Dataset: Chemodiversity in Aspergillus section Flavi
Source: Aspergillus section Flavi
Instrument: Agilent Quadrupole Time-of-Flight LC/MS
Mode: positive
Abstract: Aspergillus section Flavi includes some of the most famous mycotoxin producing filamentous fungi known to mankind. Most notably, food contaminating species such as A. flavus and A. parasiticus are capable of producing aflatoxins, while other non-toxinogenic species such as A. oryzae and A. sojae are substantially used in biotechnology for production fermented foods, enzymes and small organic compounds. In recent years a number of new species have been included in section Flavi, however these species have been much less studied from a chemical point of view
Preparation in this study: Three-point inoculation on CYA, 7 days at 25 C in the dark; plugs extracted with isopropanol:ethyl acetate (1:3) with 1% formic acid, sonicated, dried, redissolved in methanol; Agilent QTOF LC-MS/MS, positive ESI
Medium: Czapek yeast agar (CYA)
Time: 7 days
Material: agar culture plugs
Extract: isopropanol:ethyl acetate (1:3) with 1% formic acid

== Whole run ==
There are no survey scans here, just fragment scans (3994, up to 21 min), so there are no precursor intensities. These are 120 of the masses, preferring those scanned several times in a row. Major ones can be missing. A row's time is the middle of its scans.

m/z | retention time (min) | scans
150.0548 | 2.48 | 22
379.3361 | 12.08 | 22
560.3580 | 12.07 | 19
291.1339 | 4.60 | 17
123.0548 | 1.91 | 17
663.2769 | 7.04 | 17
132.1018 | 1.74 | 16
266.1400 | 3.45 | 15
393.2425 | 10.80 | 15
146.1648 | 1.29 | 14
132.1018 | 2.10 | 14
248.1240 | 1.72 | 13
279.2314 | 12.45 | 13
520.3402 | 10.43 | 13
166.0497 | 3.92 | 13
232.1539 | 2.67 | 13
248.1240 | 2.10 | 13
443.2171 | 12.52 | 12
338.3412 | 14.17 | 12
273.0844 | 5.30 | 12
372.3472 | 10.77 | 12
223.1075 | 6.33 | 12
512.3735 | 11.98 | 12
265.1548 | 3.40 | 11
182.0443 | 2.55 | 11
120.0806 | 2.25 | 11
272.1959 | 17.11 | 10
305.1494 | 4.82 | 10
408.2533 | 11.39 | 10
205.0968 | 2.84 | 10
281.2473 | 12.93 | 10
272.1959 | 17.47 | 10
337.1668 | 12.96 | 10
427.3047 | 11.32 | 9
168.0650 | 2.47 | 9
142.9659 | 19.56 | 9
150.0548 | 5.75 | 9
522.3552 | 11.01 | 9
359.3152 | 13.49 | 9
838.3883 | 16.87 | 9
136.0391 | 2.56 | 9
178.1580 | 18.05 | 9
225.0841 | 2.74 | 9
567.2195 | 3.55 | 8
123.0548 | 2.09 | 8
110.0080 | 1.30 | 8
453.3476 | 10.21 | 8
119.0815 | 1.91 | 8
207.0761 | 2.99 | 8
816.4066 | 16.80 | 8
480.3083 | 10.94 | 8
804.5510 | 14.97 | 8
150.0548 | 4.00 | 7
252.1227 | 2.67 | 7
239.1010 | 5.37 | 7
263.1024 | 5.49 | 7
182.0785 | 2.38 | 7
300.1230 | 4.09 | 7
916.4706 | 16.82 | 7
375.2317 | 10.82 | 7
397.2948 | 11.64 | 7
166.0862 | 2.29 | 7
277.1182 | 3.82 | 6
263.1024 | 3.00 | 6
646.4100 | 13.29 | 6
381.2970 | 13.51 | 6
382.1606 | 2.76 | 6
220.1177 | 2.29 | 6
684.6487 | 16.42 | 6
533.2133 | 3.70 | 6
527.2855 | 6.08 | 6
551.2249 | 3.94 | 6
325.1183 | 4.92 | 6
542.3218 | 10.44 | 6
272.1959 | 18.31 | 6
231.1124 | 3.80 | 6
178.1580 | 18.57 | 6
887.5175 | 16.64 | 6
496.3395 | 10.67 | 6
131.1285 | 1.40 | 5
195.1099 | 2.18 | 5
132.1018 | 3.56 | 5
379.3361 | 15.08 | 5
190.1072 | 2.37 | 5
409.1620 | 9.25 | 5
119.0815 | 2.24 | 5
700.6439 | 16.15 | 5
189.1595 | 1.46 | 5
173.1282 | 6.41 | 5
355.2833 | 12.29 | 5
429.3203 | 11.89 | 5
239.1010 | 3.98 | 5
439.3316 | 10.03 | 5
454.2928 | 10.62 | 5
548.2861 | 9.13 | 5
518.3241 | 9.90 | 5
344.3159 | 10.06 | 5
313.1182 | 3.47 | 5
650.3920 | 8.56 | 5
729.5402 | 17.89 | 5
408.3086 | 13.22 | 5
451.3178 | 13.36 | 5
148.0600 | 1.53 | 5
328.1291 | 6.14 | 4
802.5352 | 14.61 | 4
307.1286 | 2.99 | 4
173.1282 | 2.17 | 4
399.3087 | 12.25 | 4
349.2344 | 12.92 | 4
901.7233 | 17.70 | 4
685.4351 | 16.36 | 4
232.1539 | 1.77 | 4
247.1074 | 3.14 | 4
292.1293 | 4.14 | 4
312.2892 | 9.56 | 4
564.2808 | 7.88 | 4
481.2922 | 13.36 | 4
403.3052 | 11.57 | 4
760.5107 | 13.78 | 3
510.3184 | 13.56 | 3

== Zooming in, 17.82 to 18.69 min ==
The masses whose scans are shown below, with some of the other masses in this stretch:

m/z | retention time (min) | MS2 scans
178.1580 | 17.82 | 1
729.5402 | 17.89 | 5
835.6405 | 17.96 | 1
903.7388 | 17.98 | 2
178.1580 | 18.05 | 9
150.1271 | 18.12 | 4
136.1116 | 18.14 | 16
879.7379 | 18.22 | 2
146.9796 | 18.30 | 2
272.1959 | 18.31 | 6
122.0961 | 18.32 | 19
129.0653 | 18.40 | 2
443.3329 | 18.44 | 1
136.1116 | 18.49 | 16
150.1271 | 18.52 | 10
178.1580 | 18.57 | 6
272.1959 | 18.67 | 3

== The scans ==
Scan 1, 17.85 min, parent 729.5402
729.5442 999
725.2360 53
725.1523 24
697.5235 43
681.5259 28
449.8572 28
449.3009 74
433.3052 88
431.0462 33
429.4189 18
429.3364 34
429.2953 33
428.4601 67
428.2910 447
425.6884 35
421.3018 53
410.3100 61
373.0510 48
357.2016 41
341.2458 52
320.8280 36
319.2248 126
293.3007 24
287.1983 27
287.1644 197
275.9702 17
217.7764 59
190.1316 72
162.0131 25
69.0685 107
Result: Ranked ion formulas (unconfirmed): C43H73N2O7+, score 0.14.

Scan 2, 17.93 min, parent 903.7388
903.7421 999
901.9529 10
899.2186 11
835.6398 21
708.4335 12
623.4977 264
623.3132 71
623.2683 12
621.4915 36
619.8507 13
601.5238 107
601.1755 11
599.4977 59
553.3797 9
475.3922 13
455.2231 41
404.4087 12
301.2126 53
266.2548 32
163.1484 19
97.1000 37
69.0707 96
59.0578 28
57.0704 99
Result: Best ion formula, uncertain: C57H100NaO6+.
Peak formulas, by exact mass:
  m/z 57.0704 C4H9+
  m/z 97.1000 C7H13+
  m/z 163.1484 C12H19+
  m/z 301.2126 C18H30NaO2+
  m/z 599.4977 C37H68NaO4+
  m/z 623.4977 C39H68NaO4+
  m/z 903.7421 C57H100NaO6+ precursor

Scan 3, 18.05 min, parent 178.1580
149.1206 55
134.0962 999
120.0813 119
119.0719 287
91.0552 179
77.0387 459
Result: Ion C12H20N+, likely [M+H]+ of C12H19N; structure open.
Peak formulas, by exact mass:
  m/z 77.0387 C6H5+
  m/z 120.0813 C8H10N+ (C4H10 lost)
  m/z 134.0962 C9H12N+ (C3H8 lost)

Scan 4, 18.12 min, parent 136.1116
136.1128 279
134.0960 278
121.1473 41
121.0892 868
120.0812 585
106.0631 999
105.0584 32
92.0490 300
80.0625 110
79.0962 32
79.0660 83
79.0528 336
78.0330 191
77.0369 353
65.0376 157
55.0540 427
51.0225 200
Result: Composition C9H14N+; not identified further.
Peak formulas, by exact mass:
  m/z 51.0225 C4H3+ (C5H11N lost)
  m/z 55.0540 C4H7+ (C5H7N lost)
  m/z 65.0376 C5H5+ (C4H9N lost)
  m/z 78.0330 C5H4N+ (C4H10 lost)
  m/z 92.0490 C6H6N+ (C3H8 lost)
  m/z 120.0812 C8H10N+ (CH4 lost)
  m/z 121.0892 C8H11N+•
  m/z 136.1128 C9H14N+ precursor

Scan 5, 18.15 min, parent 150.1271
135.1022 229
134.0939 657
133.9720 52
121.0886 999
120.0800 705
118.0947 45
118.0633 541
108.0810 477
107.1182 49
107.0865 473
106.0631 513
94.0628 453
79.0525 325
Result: Composition C10H16N+; not identified further.

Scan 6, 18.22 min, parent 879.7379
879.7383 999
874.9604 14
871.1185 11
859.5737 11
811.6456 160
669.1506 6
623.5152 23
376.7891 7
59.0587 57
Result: Best ion formula, uncertain: C57H99O6+. This scan alone may not settle the call.

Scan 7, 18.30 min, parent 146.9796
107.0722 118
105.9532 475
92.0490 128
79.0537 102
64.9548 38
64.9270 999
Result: Reads as inorganic or metal-containing ion. This scan alone may not settle the call.

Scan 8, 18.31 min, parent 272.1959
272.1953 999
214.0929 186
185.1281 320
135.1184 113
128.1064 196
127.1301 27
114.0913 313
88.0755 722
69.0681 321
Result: By mass alone: 114.0913 C6H12NO+, 88.0755 C4H10NO+.

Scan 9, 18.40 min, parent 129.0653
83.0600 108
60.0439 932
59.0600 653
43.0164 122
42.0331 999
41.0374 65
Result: Composition C5H9N2O2+; not identified further.
Peak formulas, by exact mass:
  m/z 42.0331 C2H4N+ (C3H5NO2 lost)
  m/z 59.0600 C2H7N2+ (C3H2O2 lost)
  m/z 60.0439 C2H6NO+ (C3H3NO lost)
  m/z 83.0600 C4H7N2+ (CH2O2 lost)

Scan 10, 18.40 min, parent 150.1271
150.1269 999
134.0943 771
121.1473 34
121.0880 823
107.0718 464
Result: Composition C10H16N+; not identified further.
Peak formulas, by exact mass:
  m/z 107.0718 C7H9N+•
  m/z 121.0880 C8H11N+•
  m/z 150.1269 C10H16N+ precursor

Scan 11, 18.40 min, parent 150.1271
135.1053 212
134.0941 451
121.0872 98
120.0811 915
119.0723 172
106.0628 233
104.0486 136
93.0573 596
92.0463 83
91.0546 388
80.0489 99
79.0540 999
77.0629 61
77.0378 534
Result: Composition C10H16N+; not identified further.
Peak formulas, by exact mass:
  m/z 77.0378 C6H5+ (C4H11N lost)
  m/z 79.0540 C6H7+ (C4H9N lost)
  m/z 80.0489 C5H6N+ (C5H10 lost)
  m/z 91.0546 C7H7+ (C3H9N lost)
  m/z 93.0573 C6H7N+•
  m/z 120.0811 C8H10N+ (C2H6 lost)

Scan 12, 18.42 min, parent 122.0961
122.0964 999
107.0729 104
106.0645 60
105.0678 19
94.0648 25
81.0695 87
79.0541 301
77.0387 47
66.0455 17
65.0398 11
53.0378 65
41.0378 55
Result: Composition C8H12N+; not identified further. Likely class: Pyridines and derivatives.
Peak formulas, by exact mass:
  m/z 41.0378 C3H5+ (C5H7N lost)
  m/z 53.0378 C4H5+ (C4H7N lost)
  m/z 77.0387 C6H5+ (C2H7N lost)
  m/z 79.0541 C6H7+ (C2H5N lost)
  m/z 81.0695 C6H9+ (C2H3N lost)
  m/z 94.0648 C6H8N+ (C2H4 lost)
  m/z 106.0645 C7H8N+ (CH4 lost)
  m/z 107.0729 C7H9N+•
  m/z 122.0964 C8H12N+ precursor

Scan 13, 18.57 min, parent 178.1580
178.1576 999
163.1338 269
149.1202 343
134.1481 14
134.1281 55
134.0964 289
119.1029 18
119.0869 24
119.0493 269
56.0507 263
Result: Composition C12H20N+; not identified further. This scan alone may not settle the call.

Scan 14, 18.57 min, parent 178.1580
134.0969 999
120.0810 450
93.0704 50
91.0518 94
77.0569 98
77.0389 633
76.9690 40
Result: Ion C12H20N+, likely [M+H]+ of C12H19N; structure open.
Peak formulas, by exact mass:
  m/z 77.0389 C6H5+
  m/z 93.0704 C7H9+ (C5H11N lost)
  m/z 120.0810 C8H10N+ (C4H10 lost)
  m/z 134.0969 C9H12N+ (C3H8 lost)

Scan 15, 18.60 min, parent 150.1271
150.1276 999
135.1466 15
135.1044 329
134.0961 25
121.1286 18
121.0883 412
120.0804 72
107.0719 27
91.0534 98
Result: Best ion formula, uncertain: C10H16N+.
Peak formulas, by exact mass:
  m/z 91.0534 C7H7+ (C3H9N lost)
  m/z 120.0804 C8H10N+ (C2H6 lost)
  m/z 121.0883 C8H11N+•
  m/z 134.0961 C9H12N+ (CH4 lost)
  m/z 135.1044 C9H13N+•
  m/z 150.1276 C10H16N+ precursor

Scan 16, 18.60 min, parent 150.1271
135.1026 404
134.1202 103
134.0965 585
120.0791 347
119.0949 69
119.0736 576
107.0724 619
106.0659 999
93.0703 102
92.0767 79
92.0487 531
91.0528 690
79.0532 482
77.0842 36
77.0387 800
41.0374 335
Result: Composition C10H16N+; not identified further.

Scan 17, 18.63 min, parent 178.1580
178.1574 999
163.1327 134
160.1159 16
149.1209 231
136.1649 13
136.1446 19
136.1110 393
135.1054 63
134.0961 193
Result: Ion C12H20N+, likely [M+H]+ of C12H19N; structure open.
Possible structures for C12H19N [M+H]+ (probability):
  N,4-dipropylaniline, CCCNc1ccc(CCC)cc1: 0.17
  none of these: 0.83
Peak formulas, by exact mass:
  m/z 134.0961 C9H12N+ (C3H8 lost)
  m/z 136.1110 C9H14N+ (C3H6 lost)
  m/z 178.1574 C12H20N+ precursor

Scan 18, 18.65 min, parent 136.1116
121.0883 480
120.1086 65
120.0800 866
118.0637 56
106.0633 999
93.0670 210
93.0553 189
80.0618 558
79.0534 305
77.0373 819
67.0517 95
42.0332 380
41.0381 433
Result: Composition C9H14N+; not identified further. This scan alone may not settle the call.
Peak formulas, by exact mass:
  m/z 41.0381 C3H5+ (C6H9N lost)
  m/z 42.0332 C2H4N+ (C7H10 lost)
  m/z 79.0534 C6H7+ (C3H7N lost)
  m/z 120.0800 C8H10N+ (CH4 lost)
  m/z 121.0883 C8H11N+•

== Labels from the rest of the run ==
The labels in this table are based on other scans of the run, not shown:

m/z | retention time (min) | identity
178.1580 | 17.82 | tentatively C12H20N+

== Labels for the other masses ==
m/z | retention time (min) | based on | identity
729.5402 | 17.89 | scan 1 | unknown
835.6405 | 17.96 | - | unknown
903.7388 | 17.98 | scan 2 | tentatively C57H100NaO6+
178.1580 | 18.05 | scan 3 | probably C12H19N [M+H]+
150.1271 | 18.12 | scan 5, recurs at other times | probably C10H16N+ (perhaps background, or a peak's tail)
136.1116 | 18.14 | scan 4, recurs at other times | C9H14N+ (perhaps background, or a peak's tail)
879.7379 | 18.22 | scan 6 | tentatively C57H99O6+
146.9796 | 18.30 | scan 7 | probably an inorganic or metal-containing ion
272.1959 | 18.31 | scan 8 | unknown
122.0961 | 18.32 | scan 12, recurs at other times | C8H12N+ (perhaps background, or a peak's tail)
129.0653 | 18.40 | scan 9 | C5H9N2O2+
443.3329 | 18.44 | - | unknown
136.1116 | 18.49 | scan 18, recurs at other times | probably C9H14N+ (perhaps background, or a peak's tail)
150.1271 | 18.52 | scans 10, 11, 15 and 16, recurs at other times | C10H16N+ (perhaps background, or a peak's tail)
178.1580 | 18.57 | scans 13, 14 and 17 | probably C12H19N [M+H]+
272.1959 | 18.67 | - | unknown